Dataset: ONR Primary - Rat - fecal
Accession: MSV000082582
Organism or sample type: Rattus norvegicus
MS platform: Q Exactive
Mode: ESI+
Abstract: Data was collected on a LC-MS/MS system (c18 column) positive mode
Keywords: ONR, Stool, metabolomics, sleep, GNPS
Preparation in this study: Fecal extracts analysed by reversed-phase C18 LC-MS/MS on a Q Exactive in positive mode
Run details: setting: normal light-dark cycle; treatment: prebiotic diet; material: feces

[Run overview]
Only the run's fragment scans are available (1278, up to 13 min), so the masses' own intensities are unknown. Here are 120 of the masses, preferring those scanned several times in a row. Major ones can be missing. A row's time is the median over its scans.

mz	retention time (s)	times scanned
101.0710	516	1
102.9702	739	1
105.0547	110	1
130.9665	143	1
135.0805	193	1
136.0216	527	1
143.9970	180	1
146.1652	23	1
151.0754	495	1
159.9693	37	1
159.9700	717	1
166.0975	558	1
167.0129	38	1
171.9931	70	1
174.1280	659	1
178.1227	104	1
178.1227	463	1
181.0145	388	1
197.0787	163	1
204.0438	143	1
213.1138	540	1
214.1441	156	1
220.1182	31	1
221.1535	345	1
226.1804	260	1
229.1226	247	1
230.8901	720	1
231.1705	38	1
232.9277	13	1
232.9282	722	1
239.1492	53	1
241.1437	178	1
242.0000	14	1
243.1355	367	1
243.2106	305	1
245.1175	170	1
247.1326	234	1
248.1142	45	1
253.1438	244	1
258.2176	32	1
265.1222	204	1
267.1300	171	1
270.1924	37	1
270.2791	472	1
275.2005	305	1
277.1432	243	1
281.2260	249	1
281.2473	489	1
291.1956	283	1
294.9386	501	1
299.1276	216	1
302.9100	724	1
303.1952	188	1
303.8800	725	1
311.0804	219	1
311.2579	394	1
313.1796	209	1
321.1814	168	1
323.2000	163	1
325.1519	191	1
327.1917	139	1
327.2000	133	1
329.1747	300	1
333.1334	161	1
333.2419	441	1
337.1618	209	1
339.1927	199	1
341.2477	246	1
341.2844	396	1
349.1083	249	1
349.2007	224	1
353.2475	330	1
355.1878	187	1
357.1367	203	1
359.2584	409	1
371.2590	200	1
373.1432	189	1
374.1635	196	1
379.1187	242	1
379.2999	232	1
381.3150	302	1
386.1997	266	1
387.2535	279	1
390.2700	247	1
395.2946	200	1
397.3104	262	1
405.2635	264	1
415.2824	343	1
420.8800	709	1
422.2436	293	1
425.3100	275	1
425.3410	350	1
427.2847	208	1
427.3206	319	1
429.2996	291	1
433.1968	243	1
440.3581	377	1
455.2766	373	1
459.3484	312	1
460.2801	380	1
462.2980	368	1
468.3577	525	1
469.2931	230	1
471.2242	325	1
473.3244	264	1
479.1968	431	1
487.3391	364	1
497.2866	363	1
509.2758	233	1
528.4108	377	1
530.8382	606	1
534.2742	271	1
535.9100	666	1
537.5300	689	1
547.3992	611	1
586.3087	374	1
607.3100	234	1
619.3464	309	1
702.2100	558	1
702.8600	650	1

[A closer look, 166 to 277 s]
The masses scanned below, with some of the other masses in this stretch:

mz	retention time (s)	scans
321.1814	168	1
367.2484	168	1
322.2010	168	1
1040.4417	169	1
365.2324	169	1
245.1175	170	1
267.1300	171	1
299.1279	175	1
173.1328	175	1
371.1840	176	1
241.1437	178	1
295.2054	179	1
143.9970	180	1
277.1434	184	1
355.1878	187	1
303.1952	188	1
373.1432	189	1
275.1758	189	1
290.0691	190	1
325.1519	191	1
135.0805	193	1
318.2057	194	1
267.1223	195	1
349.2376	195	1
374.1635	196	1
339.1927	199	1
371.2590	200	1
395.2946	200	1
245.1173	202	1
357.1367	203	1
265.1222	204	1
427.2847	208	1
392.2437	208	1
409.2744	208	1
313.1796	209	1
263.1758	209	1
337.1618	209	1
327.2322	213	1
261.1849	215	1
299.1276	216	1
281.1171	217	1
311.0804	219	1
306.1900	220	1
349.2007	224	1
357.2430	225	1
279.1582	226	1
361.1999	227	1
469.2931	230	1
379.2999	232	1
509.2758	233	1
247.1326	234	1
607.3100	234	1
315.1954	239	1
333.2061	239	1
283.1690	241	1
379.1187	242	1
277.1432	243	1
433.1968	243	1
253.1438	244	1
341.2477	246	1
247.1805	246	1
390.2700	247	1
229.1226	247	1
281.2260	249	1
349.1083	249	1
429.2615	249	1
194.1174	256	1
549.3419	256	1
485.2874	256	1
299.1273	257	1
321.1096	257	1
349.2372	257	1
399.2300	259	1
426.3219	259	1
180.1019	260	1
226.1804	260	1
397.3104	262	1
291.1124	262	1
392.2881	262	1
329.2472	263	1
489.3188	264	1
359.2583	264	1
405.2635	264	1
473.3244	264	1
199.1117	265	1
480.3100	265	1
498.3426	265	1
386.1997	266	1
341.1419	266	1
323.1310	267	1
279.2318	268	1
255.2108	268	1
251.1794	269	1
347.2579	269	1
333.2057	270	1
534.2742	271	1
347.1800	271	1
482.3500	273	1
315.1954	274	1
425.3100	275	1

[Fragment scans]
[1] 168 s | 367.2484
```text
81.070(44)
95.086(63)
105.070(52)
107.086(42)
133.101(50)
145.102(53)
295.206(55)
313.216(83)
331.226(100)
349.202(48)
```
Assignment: C21H35O5+; most likely C21H34O5 as [M+H]+. No structure assigned. Confidence 0.95. Likely class: Steroids and steroid derivatives.
Structure candidates for C21H34O5 [M+H]+, most likely first:
  Cortolone, CC12CCC(O)CC1CCC1C2C(=O)CC2(C)C1CCC2(O)C(O)CO: 19%
  CC12CC(=O)C3C(CCC4C(O)C(O)CCC43C)C1CCC2C(O)CO (in silico): 3%
  none of these: 78%
Assigned peaks:
  81.070 C6H9+
  95.086 C7H11+
  105.070 C8H9+
  107.086 C8H11+
  133.101 C10H13+
  145.102 C11H13+
  295.206 C21H27O+
  313.216 C21H29O2+

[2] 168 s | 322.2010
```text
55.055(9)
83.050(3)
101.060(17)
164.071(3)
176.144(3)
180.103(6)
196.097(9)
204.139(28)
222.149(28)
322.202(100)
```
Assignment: The ion is C18H28NO4+. Confidence 1.00.
Assigned peaks:
  55.055 C4H7+
  83.050 C5H7O+
  101.060 C5H9O2+
  164.071 C9H10NO2+
  176.144 C12H18N+
  180.103 C10H14NO2+
  196.097 C10H14NO3+
  204.139 C13H18NO+
  222.149 C13H20NO2+
  322.202 precursor

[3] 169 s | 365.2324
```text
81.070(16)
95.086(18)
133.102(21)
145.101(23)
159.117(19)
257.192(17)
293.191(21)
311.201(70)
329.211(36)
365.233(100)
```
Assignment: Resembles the [M+H]+ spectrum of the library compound (CC(CCC(=O)O)C1CCC2C3C(=O)C(O)C4CC(O)CCC4(C)C3CCC12C, m/z 407.2792); the precursor differs by -C3H6. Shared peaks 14, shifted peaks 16. Likely C21H32O5, observed as [M+H]+. The link is tentative.
Assigned peaks:
  81.070 C6H9+
  95.086 C7H11+
  133.102 C10H13+
  145.101 C11H13+
  159.117 C12H15+
  293.191 C21H25O+
  311.201 C21H27O2+
  329.211 C21H29O3+
  365.233 precursor

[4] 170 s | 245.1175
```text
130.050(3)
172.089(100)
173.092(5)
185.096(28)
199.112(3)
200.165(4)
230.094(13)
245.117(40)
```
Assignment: The ion is C15H17O3+. Confidence 0.99.
Assigned peaks:
  172.089 C12H12O+•
  185.096 C13H13O+
  230.094 C14H14O3+•
  245.117 precursor

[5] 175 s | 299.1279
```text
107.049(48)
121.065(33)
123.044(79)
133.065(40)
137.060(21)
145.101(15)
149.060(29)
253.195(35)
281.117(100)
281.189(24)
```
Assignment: C18H19O4+; most likely C18H18O4 as [M+H]+. No structure assigned. Confidence 0.76.
Structure candidates for C18H18O4 [M+H]+, most likely first:
  Enterolactone, O=C1OCC(Cc2cccc(O)c2)C1Cc1cccc(O)c1: 39%
  none of these: 61%
Assigned peaks:
  107.049 C7H7O+
  121.065 C8H9O+
  123.044 C7H7O2+
  133.065 C9H9O+
  137.060 C8H9O2+
  145.101 C11H13+
  149.060 C9H9O2+
  281.117 C18H17O3+

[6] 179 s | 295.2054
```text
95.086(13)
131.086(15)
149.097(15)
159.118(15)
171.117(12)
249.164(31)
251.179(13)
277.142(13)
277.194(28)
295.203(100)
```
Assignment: Precursor loses H2O to 277.194, C2H6O to 249.164. Low-mass fragments fit 171.117 C13H15+, 159.118 C12H15+, 149.097 C10H13O+, 131.086 C10H11+, 95.086 C7H11+. No formula scored well. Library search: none.

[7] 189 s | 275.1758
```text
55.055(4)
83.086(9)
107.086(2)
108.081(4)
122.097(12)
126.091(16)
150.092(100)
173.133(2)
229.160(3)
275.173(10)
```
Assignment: C16H23N2O2+; most likely C16H22N2O2 as [M+H]+. No structure assigned. Confidence 0.71.
Assigned peaks:
  83.086 C6H11+
  122.097 C8H12N+
  126.091 C7H12NO+
  150.092 C9H12NO+
  275.173 precursor

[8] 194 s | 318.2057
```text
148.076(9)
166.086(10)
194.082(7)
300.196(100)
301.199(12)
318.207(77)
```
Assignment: The ion is C19H28NO3+. Confidence 1.00.
Assigned peaks:
  148.076 C9H10NO+
  166.086 C9H12NO2+
  194.082 C10H12NO3+
  300.196 C19H26NO2+
  318.207 precursor

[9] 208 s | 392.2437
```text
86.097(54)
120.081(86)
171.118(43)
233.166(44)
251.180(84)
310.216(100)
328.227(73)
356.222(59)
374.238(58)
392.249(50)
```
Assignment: C22H34NO5+; most likely C22H33NO5 as [M+H]+. No structure assigned. Confidence 0.89.
Assigned peaks:
  86.097 C5H12N+
  120.081 C8H10N+
  171.118 C13H15+
  251.180 C19H23+
  310.216 C21H28NO+
  328.227 C21H30NO2+
  356.222 C22H30NO3+

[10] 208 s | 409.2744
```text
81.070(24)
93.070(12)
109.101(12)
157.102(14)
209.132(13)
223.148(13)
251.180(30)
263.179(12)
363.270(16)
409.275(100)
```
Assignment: Ion formula probably C27H37O3+. Confidence 0.86.
Assigned peaks:
  81.070 C6H9+
  93.070 C7H9+
  109.101 C8H13+
  157.102 C12H13+
  209.132 C16H17+
  223.148 C17H19+
  251.180 C19H23+
  263.179 C20H23+
  363.270 C26H35O+
  409.275 precursor

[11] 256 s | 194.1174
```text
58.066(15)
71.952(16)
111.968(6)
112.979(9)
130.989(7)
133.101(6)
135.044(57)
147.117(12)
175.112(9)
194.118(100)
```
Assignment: C11H16NO2+; most likely C11H16NO2 as [M]+. No structure assigned. Confidence 0.77.
Structure candidates for C11H16NO2 [M]+, most likely first:
  (4-carboxyphenyl)methyl-trimethylazanium, C[N+](C)(C)Cc1ccc(C(=O)O)cc1: 48%
  (3-carboxyphenyl)methyl-trimethylazanium, C[N+](C)(C)Cc1cccc(C(=O)O)c1: 3%
  none of these: 49%
Assigned peaks:
  58.066 C3H8N+
  133.101 C10H13+
  135.044 C8H7O2+
  194.118 precursor

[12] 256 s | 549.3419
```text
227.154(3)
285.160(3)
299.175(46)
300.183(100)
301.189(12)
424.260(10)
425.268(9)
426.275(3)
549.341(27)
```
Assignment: Ion formula probably C32H45N4O4+. Confidence 0.87. Likely class: Tetrapyrroles and derivatives. A better scan would help confirm this.
Assigned peaks:
  299.175 C18H23N2O2+
  300.183 C18H24N2O2+•
  424.260 C25H34N3O3+
  549.341 precursor

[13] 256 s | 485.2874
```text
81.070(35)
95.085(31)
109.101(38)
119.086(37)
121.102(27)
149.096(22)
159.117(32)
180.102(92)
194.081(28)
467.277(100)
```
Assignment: Ion formula probably C27H42NaO6+. A better scan would help confirm this. Confidence 0.69.
Assigned peaks:
  81.070 C6H9+
  95.085 C7H11+
  109.101 C8H13+
  119.086 C9H11+
  121.102 C9H13+
  149.096 C10H13O+
  159.117 C12H15+
  467.277 C27H40NaO5+

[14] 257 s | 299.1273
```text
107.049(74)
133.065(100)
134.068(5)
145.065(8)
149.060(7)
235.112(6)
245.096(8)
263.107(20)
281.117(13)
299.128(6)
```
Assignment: Putatively Enterolactone (C18H18O4, [M+H]+): O=C1OCC(Cc2cccc(O)c2)C1Cc1cccc(O)c1.
Assigned peaks:
  107.049 C7H7O+ (*Cc1cccc(O)c1)
  133.065 C9H9O+
  145.065 C10H9O+
  149.060 C9H9O2+
  235.112 C17H15O+
  245.096 C18H13O+
  263.107 C18H15O2+
  281.117 C18H17O3+
  299.128 precursor

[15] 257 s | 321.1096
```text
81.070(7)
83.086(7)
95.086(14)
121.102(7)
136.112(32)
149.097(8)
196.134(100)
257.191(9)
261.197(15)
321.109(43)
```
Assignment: Elutes with scan 14, and the two masses fit one molecule, C18H18O4, as [M+H]+ there and [M+Na]+ here. That would make the ion C18H18NaO4+.

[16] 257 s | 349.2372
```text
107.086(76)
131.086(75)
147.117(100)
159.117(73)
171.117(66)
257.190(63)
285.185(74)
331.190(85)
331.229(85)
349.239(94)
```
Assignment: [M+H]+ of C21H32O4; a weak lead is Alfadolone, CC12CC(=O)C3C(CCC4CC(O)CCC43C)C1CCC2C(=O)CO or something close to it. Confidence 0.63.
Structure candidates, most likely first:
  Alfadolone, CC12CC(=O)C3C(CCC4CC(O)CCC43C)C1CCC2C(=O)CO as [M+H]+: 45%
  CC(=O)C1CCC2C3CCC4CC(O)C(O)CC4(C)C3C(=O)CC12C as [M+H]+: 7%
  CC(=O)C1(O)CCC2C3CCC4CC(O)CCC4(C)C3C(=O)CC21C as [M+H]+: 6%
  CC12CCC(O)CC1CCC1C2C(O)CC2(C)C1CCC2(O)C(=O)CO as [M+H-H2O]+: 6%
  none of these: 36%
Assigned peaks:
  107.086 C8H11+
  131.086 C10H11+
  147.117 C11H15+
  159.117 C12H15+
  171.117 C13H15+
  257.190 C18H25O+
  285.185 C19H25O2+
  349.239 precursor

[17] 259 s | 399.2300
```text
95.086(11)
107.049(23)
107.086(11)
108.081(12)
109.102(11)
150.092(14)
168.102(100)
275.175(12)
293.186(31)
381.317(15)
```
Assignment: C23H31N2O4+; most likely C23H30N2O4 as [M+H]+. No structure assigned. A better scan would help confirm this. Confidence 0.74.
Assigned peaks:
  95.086 C7H11+
  107.049 C7H7O+
  107.086 C8H11+
  108.081 C7H10N+
  109.102 C8H13+
  150.092 C9H12NO+
  168.102 C9H14NO2+
  275.175 C16H23N2O2+
  293.186 C16H25N2O3+

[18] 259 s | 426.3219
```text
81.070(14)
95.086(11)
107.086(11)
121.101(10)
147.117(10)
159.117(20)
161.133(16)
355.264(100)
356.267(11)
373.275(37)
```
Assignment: Likely Muricholic acid, CC(CCC(=O)O)C1CCC2C3C(O)C(O)C4CC(O)CCC4(C)C3CCC12C (C24H40O5, [M+NH4]+). Confidence 0.72. Likely class: Steroids and steroid derivatives.
Structure candidates for C24H40O5 [M+NH4]+, most likely first:
  Muricholic acid, CC(CCC(=O)O)C1CCC2C3C(O)C(O)C4CC(O)CCC4(C)C3CCC12C: 72%
  CC(CCC(=O)O)C1CCC2C3C(O)CC4CC(O)CCC4(C)C3C(O)CC12C: 5%
  none of these: 23%
Assigned peaks:
  81.070 C6H9+
  95.086 C7H11+
  107.086 C8H11+
  121.101 C9H13+
  147.117 C11H15+
  159.117 C12H15+
  161.133 C12H17+
  355.264 C24H35O2+
  373.275 C24H37O3+

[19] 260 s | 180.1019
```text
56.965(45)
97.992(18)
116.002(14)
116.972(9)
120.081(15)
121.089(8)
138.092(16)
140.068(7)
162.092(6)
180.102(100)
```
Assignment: The ion is C10H14NO2+.

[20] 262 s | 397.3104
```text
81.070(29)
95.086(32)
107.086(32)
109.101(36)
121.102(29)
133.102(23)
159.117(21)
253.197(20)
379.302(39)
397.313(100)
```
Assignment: The ion is C27H41O2+. Confidence 1.00.
Structure candidates for C27H44O4 [M+H-2H2O]+, most likely first:
  Calcitetrol, C=C1C(=CC=C2CCCC3(C)C2CCC3C(C)CCC(O)C(C)(C)O)CC(O)CC1O: 7%
  CC(CCC(O)C(C)(C)O)C1CCC2C3C(=O)CC4CC(=O)CCC4(C)C3CCC12C: 3%
  none of these: 90%
Assigned peaks:
  81.070 C6H9+
  95.086 C7H11+
  107.086 C8H11+
  109.101 C8H13+
  121.102 C9H13+
  133.102 C10H13+
  159.117 C12H15+
  397.313 precursor

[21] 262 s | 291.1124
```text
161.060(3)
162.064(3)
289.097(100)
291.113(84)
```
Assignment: Ion formula probably C18H15N2O2+. A better scan would help confirm this.

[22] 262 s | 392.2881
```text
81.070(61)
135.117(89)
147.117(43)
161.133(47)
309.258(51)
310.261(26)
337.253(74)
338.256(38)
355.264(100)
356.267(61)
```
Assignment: [M+H]+ of C24H38O4; probably 12-Ketolithocholic acid, CC(CCC(=O)O)C1CCC2C3CCC4CC(O)CCC4(C)C3CC(=O)C12C or a near isomer. Confidence 0.78. Likely class: Steroids and steroid derivatives. The selected precursor is its M+1 isotope peak.

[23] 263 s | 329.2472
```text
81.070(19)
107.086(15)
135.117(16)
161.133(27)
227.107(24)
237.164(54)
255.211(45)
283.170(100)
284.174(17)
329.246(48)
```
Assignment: Ion formula probably C22H33O2+. This spectrum alone may not be enough to confirm it. Confidence 0.59.
Assigned peaks:
  81.070 C6H9+
  107.086 C8H11+
  135.117 C10H15+
  161.133 C12H17+
  255.211 C19H27+
  329.246 precursor

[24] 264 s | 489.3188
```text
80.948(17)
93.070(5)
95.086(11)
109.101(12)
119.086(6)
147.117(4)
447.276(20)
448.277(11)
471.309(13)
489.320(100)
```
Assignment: C27H46NaO6+; most likely C27H46O6 as [M+Na]+. No structure assigned. A better scan would help confirm this. Confidence 0.92.
Assigned peaks:
  93.070 C7H9+
  95.086 C7H11+
  109.101 C8H13+
  119.086 C9H11+
  147.117 C11H15+
  471.309 C27H44NaO5+
  489.320 precursor

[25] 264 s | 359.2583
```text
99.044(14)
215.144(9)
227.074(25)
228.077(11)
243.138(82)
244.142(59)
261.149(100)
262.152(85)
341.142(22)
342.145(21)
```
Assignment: Ion formula probably C23H35O3+. Much of the strong signal is not assigned to this ion.

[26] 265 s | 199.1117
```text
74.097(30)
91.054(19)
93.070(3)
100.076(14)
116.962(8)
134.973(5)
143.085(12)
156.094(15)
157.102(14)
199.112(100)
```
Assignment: The ion is C14H15O+. A better scan would help confirm this. Confidence 0.98.
Assigned peaks:
  91.054 C7H7+
  93.070 C7H9+
  143.085 C11H11+
  156.094 C12H12+•
  157.102 C12H13+
  199.112 precursor

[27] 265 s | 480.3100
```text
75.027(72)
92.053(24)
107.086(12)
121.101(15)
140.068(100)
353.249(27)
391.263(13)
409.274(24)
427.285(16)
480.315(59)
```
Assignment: Low-mass fragments fit 121.101 C9H13+, 107.086 C8H11+. No formula scored well. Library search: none.

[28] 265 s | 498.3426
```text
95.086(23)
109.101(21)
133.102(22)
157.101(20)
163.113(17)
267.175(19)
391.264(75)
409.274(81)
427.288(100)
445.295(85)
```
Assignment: Ion formula probably C27H48NO7+. Confidence 0.85.
Assigned peaks:
  95.086 C7H11+
  109.101 C8H13+
  133.102 C10H13+
  157.101 C12H13+
  163.113 C11H15O+
  267.175 C19H23O+
  409.274 C27H37O3+
  445.295 C27H41O5+

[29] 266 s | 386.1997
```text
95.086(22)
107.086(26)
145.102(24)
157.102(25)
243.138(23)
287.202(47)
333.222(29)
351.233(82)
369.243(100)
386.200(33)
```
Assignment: Low-mass fragments fit 157.102 C12H13+, 145.102 C11H13+, 107.086 C8H11+, 95.086 C7H11+. No formula scored well. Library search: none.

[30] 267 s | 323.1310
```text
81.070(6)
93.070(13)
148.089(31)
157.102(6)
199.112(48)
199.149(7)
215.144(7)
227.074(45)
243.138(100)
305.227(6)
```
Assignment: Tentative formulas, best first: C17H23O4S+ 0.75. If right, neutral C17H22O4S, [M+H]+. Assuming C17H23O4S+: peaks explained: 243.138 C16H19O2+, 227.074 C11H15O3S+, 215.144 C15H19O+, 199.149 C15H19+, 199.112 C14H15O+, 157.102 C12H13+, 93.070 C7H9+, 81.070 C6H9+. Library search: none.

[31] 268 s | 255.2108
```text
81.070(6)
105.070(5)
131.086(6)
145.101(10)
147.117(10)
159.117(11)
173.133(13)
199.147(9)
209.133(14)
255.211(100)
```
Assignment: The ion is C19H27+. Confidence 1.00.
Assigned peaks:
  81.070 C6H9+
  105.070 C8H9+
  131.086 C10H11+
  145.101 C11H13+
  147.117 C11H15+
  159.117 C12H15+
  173.133 C13H17+
  255.211 precursor

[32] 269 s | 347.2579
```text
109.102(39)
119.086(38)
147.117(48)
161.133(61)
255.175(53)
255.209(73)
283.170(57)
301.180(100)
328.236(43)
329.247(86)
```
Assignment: The ion is C22H35O3+. Confidence 1.00. Likely class: Steroids and steroid derivatives.
Assigned peaks:
  109.102 C8H13+
  119.086 C9H11+
  147.117 C11H15+
  161.133 C12H17+
  329.247 C22H33O2+

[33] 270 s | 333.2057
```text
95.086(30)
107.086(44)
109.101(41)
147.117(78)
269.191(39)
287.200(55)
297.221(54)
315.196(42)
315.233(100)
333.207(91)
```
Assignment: Ion formula probably C20H29O4+. Confidence 0.76.
Assigned peaks:
  95.086 C7H11+
  107.086 C8H11+
  109.101 C8H13+
  147.117 C11H15+
  269.191 C19H25O+
  287.200 C19H27O2+
  315.196 C20H27O3+
  333.207 precursor

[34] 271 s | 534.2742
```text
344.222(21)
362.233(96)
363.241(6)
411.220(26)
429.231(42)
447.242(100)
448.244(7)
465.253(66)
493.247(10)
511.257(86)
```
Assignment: No formula scored well. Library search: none.

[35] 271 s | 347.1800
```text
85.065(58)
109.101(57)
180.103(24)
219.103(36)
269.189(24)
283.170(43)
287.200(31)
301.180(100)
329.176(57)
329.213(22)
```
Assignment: Low-mass fragments fit 109.101 C8H13+, 85.065 C5H9O+. No formula scored well. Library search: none.

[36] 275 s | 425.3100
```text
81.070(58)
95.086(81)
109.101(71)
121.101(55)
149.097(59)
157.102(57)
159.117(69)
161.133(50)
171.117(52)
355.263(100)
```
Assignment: Low-mass fragments fit 171.117 C13H15+, 161.133 C12H17+, 159.117 C12H15+, 157.102 C12H13+, 149.097 C10H13O+, 121.101 C9H13+, 109.101 C8H13+, 95.086 C7H11+, 81.070 C6H9+. No formula scored well. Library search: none.

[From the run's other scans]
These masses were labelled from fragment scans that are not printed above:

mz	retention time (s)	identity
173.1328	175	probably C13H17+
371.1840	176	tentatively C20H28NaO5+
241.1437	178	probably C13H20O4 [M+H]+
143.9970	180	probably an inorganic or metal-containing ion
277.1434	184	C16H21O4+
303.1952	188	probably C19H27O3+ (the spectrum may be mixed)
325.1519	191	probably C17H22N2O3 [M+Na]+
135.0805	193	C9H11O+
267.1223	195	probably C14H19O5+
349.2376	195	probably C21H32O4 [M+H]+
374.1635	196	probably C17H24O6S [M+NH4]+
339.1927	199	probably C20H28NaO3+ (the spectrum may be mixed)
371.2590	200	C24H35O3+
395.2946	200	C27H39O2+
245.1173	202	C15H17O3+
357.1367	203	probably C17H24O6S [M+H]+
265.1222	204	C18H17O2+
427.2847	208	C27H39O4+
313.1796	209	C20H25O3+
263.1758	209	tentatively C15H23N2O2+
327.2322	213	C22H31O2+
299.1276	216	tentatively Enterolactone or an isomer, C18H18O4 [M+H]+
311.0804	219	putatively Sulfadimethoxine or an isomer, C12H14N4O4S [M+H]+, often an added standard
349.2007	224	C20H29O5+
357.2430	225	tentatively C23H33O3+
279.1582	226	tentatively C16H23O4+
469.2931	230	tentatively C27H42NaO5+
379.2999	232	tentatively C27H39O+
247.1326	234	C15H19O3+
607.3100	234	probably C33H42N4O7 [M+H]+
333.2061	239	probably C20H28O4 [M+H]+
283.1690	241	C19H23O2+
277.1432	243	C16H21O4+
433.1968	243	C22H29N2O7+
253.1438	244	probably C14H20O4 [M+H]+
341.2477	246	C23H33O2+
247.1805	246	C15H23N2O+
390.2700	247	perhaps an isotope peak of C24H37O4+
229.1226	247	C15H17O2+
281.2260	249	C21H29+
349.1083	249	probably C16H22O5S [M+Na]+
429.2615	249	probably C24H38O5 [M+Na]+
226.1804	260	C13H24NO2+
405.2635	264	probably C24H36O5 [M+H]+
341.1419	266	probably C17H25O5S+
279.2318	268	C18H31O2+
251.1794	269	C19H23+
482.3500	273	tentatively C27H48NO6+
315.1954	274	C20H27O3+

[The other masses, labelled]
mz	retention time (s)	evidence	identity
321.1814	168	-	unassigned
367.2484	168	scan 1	probably C21H34O5 [M+H]+
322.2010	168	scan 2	C18H28NO4+
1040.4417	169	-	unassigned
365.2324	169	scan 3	probably C21H32O5 [M+H]+
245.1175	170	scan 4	C15H17O3+
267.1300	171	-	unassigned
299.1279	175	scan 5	probably C18H18O4 [M+H]+
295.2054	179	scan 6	unassigned
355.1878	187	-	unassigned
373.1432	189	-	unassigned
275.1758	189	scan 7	probably C16H22N2O2 [M+H]+
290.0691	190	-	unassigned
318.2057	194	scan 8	C19H28NO3+
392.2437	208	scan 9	probably C22H33NO5 [M+H]+
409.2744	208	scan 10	tentatively C27H37O3+
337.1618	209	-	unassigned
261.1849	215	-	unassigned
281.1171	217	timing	probably [M+H-H2O]+ of the molecule that gives 299.1276 (tentatively Enterolactone or an isomer)
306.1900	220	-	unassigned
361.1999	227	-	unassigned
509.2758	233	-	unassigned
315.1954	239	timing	probably [M+H-H2O]+ of the molecule that gives 333.2061 (C20H28O4)
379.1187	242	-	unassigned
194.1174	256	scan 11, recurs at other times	probably C11H16NO2 [M]+ (perhaps background, or a peak's tail)
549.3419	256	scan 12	tentatively C32H45N4O4+
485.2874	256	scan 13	tentatively C27H42NaO6+
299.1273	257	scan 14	putatively Enterolactone, C18H18O4 [M+H]+
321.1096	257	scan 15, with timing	probably [M+Na]+ of the molecule that gives 299.1273 (putatively Enterolactone)
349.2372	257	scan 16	tentatively Alfadolone or an isomer, C21H32O4 [M+H]+
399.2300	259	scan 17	probably C23H30N2O4 [M+H]+
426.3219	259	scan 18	likely Muricholic acid, C24H40O5 [M+NH4]+
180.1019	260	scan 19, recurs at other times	probably C10H14NO2+ (perhaps background, or a peak's tail)
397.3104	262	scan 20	C27H41O2+
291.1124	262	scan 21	tentatively C18H15N2O2+
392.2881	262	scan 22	perhaps an isotope peak of C24H39O4+
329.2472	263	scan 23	tentatively C22H33O2+
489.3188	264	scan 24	probably C27H46O6 [M+Na]+
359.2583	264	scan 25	tentatively C23H35O3+ (the spectrum may be mixed)
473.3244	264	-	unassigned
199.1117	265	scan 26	probably C14H15O+
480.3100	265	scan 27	unassigned
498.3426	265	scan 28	tentatively C27H48NO7+
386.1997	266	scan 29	unassigned
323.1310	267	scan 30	unassigned
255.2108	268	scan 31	C19H27+
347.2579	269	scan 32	C22H35O3+
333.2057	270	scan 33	tentatively C20H29O4+
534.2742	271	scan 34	unassigned
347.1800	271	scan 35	unassigned
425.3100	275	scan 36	unassigned

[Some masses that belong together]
- At 216 s, 2 masses probably come from one molecule, tentatively Enterolactone or an isomer (C18H18O4): 299.1276 [M+H]+ and 281.1171 [M+H-H2O]+.
- At 239 s, 2 masses probably come from one molecule, C20H28O4: 333.2061 [M+H]+ and 315.1954 [M+H-H2O]+.
- At 257 s, 2 masses probably come from one molecule, putatively Enterolactone (C18H18O4): 299.1273 [M+H]+ and 321.1096 [M+Na]+.